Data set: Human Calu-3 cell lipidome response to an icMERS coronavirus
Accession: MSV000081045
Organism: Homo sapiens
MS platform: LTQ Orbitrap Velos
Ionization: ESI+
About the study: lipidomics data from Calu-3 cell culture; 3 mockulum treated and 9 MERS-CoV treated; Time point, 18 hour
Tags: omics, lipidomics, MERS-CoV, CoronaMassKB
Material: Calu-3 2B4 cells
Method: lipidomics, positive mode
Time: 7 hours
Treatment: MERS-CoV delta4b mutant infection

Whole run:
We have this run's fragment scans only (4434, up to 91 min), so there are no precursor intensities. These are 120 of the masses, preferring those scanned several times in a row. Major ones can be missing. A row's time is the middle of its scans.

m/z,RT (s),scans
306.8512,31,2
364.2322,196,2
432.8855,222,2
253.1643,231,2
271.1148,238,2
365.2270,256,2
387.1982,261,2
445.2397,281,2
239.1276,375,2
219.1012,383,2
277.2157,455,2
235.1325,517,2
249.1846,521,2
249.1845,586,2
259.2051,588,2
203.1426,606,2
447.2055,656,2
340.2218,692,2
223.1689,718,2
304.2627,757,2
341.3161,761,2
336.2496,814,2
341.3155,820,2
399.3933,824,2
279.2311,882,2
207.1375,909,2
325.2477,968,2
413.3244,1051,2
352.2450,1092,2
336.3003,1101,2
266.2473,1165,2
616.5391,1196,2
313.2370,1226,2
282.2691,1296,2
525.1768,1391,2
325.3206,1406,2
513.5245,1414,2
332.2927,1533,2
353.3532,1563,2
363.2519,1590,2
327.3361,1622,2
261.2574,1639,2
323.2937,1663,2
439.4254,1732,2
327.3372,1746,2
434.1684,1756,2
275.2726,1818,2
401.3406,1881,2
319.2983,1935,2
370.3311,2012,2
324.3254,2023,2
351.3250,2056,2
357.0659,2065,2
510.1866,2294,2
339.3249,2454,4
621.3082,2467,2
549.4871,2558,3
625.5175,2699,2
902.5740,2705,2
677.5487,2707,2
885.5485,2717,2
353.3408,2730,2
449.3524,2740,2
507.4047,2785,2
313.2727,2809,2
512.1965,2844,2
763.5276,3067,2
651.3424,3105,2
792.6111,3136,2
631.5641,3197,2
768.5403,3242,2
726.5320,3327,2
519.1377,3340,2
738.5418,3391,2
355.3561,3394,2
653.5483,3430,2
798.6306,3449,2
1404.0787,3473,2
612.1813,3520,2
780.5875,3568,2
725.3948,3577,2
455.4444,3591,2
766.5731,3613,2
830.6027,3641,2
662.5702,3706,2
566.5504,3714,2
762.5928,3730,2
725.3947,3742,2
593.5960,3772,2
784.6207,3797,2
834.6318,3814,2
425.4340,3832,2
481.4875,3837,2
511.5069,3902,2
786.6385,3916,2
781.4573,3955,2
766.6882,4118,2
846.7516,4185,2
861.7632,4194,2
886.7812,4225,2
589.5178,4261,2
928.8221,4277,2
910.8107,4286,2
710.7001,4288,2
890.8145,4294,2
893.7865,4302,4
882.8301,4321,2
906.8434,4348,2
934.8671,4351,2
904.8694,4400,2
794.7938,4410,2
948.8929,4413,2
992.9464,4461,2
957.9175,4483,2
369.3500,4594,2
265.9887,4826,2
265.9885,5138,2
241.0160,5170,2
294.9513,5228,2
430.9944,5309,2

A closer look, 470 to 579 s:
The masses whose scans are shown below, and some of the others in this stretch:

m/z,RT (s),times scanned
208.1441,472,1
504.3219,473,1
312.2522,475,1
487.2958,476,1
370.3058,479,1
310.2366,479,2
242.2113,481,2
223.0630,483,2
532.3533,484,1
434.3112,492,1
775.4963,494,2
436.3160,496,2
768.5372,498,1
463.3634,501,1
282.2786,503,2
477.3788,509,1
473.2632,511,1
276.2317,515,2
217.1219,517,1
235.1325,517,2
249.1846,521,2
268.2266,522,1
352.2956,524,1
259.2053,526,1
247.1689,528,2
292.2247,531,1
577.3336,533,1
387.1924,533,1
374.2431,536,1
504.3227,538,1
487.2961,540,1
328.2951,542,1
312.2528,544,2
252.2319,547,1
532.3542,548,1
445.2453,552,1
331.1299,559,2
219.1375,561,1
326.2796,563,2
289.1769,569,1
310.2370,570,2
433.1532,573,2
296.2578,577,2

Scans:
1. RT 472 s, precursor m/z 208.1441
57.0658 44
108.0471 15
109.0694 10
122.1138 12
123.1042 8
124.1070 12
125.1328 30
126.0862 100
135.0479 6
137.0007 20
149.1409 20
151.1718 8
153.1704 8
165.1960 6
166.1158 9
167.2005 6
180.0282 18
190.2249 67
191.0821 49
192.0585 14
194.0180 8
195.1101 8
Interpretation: Ion formula probably C11H18N3O+. A better scan would help confirm this. Some main peaks are unassigned, so the spectrum may be mixed.

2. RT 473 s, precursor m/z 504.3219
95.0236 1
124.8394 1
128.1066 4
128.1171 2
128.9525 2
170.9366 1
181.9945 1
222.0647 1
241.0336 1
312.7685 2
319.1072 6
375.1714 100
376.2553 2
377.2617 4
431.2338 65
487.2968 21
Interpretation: Ion formula probably C29H47NO4P+.
Structure candidates for C29H43O4P [M+NH4]+, most likely first: CC(C)(C)c1cc2c(c(C(C)(C)C)c1)OP(=O)(O)Oc1c(cc(C(C)(C)C)cc1C(C)(C)C)C2 (47%) | not listed (53%)
Annotated peaks: 375.1714 C21H28O4P+ | 431.2338 C25H36O4P+ (loss of C4H11N) | 487.2968 C29H44O4P+ (loss of NH3)

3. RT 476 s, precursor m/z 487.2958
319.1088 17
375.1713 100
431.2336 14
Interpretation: [M+H]+ of C29H43O4P; best candidate, uncertain: CC(C)(C)c1cc2c(c(C(C)(C)C)c1)OP(=O)(O)Oc1c(cc(C(C)(C)C)cc1C(C)(C)C)C2. Class: Organic phosphoric acids and derivatives.
Structure candidates for C29H43O4P [M+H]+, most likely first: CC(C)(C)c1cc2c(c(C(C)(C)C)c1)OP(=O)(O)Oc1c(cc(C(C)(C)C)cc1C(C)(C)C)C2 (53%) | CC(C)(C)c1ccc2c(C(C)(C)C)c1Cc1c(C(C)(C)C)ccc(c1C(C)(C)C)OP(=O)(O)O2 (4%) | COP1(=O)Oc2c(cc(C(C)(C)C)cc2C(C)(C)C)-c2cc(C(C)(C)C)cc(C(C)(C)C)c2O1 (4%) | CC(C)(C)c1cc2c(c(C(C)(C)C)c1)Cc1c(cc(C(C)(C)C)cc1C(C)(C)C)OP(=O)(O)O2 (4%) | not listed (35%)
Annotated peaks: 319.1088 C17H20O4P+ | 375.1713 C21H28O4P+ | 431.2336 C25H36O4P+ (loss of C4H8)

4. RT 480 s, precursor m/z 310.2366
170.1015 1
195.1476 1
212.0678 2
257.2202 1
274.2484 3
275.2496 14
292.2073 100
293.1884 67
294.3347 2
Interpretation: The ion is C18H32NO3+. A better scan would help confirm this. Some main peaks are unassigned, so the spectrum may be mixed.

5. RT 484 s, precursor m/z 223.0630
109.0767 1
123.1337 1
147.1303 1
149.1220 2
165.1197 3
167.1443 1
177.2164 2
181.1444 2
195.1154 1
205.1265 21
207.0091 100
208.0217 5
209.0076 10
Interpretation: Likely siloxane background ion. A better scan would help confirm this.

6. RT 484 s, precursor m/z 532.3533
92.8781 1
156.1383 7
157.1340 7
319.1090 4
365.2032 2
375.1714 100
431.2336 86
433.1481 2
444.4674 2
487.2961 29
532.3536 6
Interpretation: Neutral losses: C2H7N to 487.2961. Low-mass fragments fit 157.1340 C8H17N2O+, 156.1383 C9H18NO+.

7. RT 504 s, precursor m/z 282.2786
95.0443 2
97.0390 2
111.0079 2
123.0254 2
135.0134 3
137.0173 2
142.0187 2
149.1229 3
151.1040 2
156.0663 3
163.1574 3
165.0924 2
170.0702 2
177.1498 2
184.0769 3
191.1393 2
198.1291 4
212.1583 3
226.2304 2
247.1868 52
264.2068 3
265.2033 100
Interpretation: The ion is C18H36NO+. A better scan would help confirm this. Some main peaks are unassigned, so the spectrum may be mixed.

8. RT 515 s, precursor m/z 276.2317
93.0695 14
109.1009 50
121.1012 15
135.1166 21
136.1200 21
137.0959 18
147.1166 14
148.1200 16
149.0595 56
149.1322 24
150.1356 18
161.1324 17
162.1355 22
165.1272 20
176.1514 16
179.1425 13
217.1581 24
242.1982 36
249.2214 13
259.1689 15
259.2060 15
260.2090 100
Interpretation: The ion is C18H30NO+. A better scan would help confirm this. Some main peaks are unassigned, so the spectrum may be mixed.

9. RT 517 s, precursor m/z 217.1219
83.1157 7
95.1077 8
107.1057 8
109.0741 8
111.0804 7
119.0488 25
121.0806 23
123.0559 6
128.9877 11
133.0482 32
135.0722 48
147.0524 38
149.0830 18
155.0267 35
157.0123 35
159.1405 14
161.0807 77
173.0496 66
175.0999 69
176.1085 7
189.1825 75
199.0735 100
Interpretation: Ion formula probably C14H17O2+. A better scan would help confirm this. Some main peaks are unassigned, so the spectrum may be mixed.

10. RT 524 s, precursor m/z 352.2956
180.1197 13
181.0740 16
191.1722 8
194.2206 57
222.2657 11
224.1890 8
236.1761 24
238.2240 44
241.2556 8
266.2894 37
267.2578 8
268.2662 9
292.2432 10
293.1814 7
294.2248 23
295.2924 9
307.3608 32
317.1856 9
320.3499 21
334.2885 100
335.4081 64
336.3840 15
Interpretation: Ion formula probably C20H38N3O2+. A better scan would help confirm this.

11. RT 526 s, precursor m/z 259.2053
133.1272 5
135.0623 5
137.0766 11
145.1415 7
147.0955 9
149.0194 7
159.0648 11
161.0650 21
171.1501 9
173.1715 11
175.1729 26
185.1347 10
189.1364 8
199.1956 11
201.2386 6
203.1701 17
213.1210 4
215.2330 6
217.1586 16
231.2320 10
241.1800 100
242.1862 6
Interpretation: The ion is C18H27O+. A better scan would help confirm this. Some main peaks are unassigned, so the spectrum may be mixed.

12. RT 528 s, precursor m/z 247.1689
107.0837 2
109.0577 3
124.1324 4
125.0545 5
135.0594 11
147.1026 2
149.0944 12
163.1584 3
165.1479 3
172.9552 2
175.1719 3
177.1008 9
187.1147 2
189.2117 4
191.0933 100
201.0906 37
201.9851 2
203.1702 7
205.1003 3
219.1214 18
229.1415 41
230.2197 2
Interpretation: The ion is C16H23O2+. A better scan would help confirm this. Some main peaks are unassigned, so the spectrum may be mixed.

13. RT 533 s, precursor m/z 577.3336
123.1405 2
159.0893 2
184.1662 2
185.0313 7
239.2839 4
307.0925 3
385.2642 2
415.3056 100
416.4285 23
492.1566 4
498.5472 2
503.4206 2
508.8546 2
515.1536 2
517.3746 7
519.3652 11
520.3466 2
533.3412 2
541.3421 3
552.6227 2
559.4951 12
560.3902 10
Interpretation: Ion C30H50NaO9+, likely [M+Na]+ of C30H50O9; structure open. A better scan would help confirm this.
Structure candidates for C30H50O9 [M+Na]+, most likely first: CC(CCC(=O)OC1OC(CO)C(O)C(O)C1O)C1CCC2C3C(O)CC4CC(O)CCC4(C)C3CCC12C (6%) | deoxycholayl-24-galactoside, CC(CCC(=O)OC1OC(CO)C(O)C(O)C1O)C1CCC2C3CCC4CC(O)CCC4(C)C3CC(O)C12C (4%) | not listed (90%)
Annotated peaks: 415.3056 C23H43O6+

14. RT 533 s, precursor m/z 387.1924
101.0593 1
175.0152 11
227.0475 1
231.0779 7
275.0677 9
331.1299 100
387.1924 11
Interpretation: Formula candidates: C19H32O6P+, score 0.59; C24H28NaO3+, score 0.09. If C19H32O6P+: assigned product ions: 331.1299 C15H24O6P+, 275.0677 C11H16O6P+, 231.0779 C10H16O4P+, 175.0152 C6H8O4P+. Neutral losses: C4H8 to 331.1299.

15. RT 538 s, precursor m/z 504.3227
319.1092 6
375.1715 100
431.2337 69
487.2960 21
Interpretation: Ion formula probably C29H47NO4P+.
Structure candidates for C29H43O4P [M+NH4]+, most likely first: CC(C)(C)c1cc2c(c(C(C)(C)C)c1)OP(=O)(O)Oc1c(cc(C(C)(C)C)cc1C(C)(C)C)C2 (47%) | not listed (53%)
Annotated peaks: 319.1092 C17H20O4P+ | 375.1715 C21H28O4P+ | 431.2337 C25H36O4P+ (loss of C4H11N) | 487.2960 C29H44O4P+ (loss of NH3)

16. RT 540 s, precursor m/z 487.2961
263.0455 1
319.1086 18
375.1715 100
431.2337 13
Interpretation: [M+H]+ of C29H43O4P; best candidate, uncertain: CC(C)(C)c1cc2c(c(C(C)(C)C)c1)OP(=O)(O)Oc1c(cc(C(C)(C)C)cc1C(C)(C)C)C2. Class: Organic phosphoric acids and derivatives.
Structure candidates for C29H43O4P [M+H]+, most likely first: CC(C)(C)c1cc2c(c(C(C)(C)C)c1)OP(=O)(O)Oc1c(cc(C(C)(C)C)cc1C(C)(C)C)C2 (54%) | CC(C)(C)c1ccc2c(C(C)(C)C)c1Cc1c(C(C)(C)C)ccc(c1C(C)(C)C)OP(=O)(O)O2 (4%) | COP1(=O)Oc2c(cc(C(C)(C)C)cc2C(C)(C)C)-c2cc(C(C)(C)C)cc(C(C)(C)C)c2O1 (4%) | CC(C)(C)c1cc2c(c(C(C)(C)C)c1)Cc1c(cc(C(C)(C)C)cc1C(C)(C)C)OP(=O)(O)O2 (4%) | not listed (34%)
Annotated peaks: 319.1086 C17H20O4P+ | 375.1715 C21H28O4P+ | 431.2337 C25H36O4P+ (loss of C4H8)

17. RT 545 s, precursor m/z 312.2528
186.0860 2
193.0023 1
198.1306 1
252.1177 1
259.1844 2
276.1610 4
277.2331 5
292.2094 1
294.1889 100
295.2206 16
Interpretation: The ion is C18H34NO3+. A better scan would help confirm this. Some main peaks are unassigned, so the spectrum may be mixed.

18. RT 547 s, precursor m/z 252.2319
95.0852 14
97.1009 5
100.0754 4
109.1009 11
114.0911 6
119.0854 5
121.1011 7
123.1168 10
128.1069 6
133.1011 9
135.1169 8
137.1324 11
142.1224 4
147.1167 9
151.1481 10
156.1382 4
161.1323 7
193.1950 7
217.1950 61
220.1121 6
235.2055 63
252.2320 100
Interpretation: Ion C16H30NO+, likely [M+H]+ of C16H29NO; structure open.
Annotated peaks: 95.0852 C7H11+ | 97.1009 C7H13+ | 100.0754 C5H10NO+ | 109.1009 C8H13+ | 114.0911 C6H12NO+ | 119.0854 C9H11+ | 121.1011 C9H13+ | 123.1168 C9H15+ | 128.1069 C7H14NO+ | 133.1011 C10H13+ | 135.1169 C10H15+ | 137.1324 C10H17+ | 142.1224 C8H16NO+ | 151.1481 C11H19+ | 156.1382 C9H18NO+ (loss of C7H12) | 193.1950 C14H25+ (loss of C2H5NO) | 217.1950 C16H25+ (loss of H2O + NH3) | 235.2055 C16H27O+ (loss of NH3) | 252.2320 C16H30NO+ precursor

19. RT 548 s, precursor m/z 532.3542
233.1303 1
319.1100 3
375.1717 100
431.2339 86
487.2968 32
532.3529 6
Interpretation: Formula candidates: C31H51NO4P+, score 0.80. Top candidate: [M+H]+ of C31H50NO4P. If C31H51NO4P+: fragments: 487.2968 C29H44O4P+, 431.2339 C25H36O4P+, 375.1717 C21H28O4P+. Neutral losses: C2H7N to 487.2968.

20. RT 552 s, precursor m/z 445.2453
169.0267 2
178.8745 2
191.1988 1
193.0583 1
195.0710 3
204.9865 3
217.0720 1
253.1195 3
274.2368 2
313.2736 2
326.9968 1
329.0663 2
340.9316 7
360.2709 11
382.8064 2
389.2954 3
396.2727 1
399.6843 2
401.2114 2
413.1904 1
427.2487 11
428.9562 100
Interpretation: Likely siloxane background ion. A better scan would help confirm this.

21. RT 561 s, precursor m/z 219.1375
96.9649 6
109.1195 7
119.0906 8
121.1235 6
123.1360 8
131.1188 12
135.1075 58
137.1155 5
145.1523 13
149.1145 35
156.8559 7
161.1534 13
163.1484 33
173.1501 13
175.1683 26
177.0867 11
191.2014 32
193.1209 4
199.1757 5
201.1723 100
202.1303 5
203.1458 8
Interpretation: The ion is C14H19O2+. A better scan would help confirm this.

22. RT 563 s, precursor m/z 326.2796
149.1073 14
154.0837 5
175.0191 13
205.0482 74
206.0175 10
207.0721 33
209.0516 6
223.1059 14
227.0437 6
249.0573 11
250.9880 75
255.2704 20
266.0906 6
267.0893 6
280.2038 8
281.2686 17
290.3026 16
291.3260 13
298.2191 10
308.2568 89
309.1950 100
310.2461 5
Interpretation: Neutral losses: HCl to 290.3026.

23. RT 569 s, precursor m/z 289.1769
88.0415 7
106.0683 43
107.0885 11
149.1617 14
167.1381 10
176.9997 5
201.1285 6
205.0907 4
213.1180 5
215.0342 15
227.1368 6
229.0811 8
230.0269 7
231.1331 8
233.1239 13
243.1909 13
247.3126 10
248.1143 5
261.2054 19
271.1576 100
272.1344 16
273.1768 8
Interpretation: Ion formula probably C16H26NaO3+. This ion alone may not settle the call.

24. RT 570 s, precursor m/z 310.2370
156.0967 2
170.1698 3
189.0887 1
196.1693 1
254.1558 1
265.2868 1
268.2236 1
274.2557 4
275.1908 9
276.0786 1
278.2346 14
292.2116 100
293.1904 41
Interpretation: The ion is C18H32NO3+. A better scan would help confirm this. Some main peaks are unassigned, so the spectrum may be mixed.

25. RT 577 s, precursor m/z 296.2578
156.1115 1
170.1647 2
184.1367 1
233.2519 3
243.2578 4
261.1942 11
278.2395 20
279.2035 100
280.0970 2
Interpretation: The ion is C18H34NO2+. A better scan would help confirm this. Some main peaks are unassigned, so the spectrum may be mixed.

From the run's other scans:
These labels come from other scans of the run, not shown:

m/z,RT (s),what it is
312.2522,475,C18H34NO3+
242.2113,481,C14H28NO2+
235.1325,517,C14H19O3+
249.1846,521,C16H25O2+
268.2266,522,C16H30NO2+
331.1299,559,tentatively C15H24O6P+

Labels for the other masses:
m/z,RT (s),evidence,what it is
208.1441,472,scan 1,tentatively C11H18N3O+ (the spectrum may be mixed)
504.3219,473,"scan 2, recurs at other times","tentatively C29H47NO4P+ (perhaps background, or a peak's tail)"
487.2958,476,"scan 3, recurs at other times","tentatively CC(C)(C)c1cc2c(c(C(C)(C)C)c1)OP(=O)(O)Oc1c(cc(C(C)(C)C)cc1C(C)(C)C)C2, C29H43O4P [M+H]+, usually a lab contaminant (perhaps background, or a peak's tail)"
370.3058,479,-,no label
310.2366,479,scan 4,probably C18H32NO3+ (the spectrum may be mixed)
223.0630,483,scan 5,probably a siloxane background ion
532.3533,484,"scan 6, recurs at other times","no label (perhaps background, or a peak's tail)"
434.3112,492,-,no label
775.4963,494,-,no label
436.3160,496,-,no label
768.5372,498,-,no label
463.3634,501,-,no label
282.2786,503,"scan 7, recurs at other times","probably C18H36NO+ (the spectrum may be mixed) (perhaps background, or a peak's tail)"
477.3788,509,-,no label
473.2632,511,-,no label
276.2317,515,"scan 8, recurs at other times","probably C18H30NO+ (the spectrum may be mixed) (perhaps background, or a peak's tail)"
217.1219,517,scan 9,tentatively C14H17O2+ (the spectrum may be mixed)
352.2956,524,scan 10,tentatively C20H38N3O2+
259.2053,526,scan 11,probably C18H27O+ (the spectrum may be mixed)
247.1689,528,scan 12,probably C16H23O2+ (the spectrum may be mixed)
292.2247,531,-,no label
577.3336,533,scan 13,probably C30H50O9 [M+Na]+
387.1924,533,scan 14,no label
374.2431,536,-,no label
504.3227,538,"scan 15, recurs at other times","tentatively C29H47NO4P+ (perhaps background, or a peak's tail)"
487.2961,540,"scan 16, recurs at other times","tentatively CC(C)(C)c1cc2c(c(C(C)(C)C)c1)OP(=O)(O)Oc1c(cc(C(C)(C)C)cc1C(C)(C)C)C2, C29H43O4P [M+H]+, usually a lab contaminant (perhaps background, or a peak's tail)"
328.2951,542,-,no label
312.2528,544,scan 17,probably C18H34NO3+ (the spectrum may be mixed)
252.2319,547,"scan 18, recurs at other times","probably C16H29NO [M+H]+ (perhaps background, or a peak's tail)"
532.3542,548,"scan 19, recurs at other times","no label (perhaps background, or a peak's tail)"
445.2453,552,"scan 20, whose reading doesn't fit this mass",no label
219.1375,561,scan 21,probably C14H19O2+
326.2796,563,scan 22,no label
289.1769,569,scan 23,tentatively C16H26NaO3+
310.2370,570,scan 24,probably C18H32NO3+ (the spectrum may be mixed)
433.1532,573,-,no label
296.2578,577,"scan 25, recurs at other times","probably C18H34NO2+ (the spectrum may be mixed) (perhaps background, or a peak's tail)"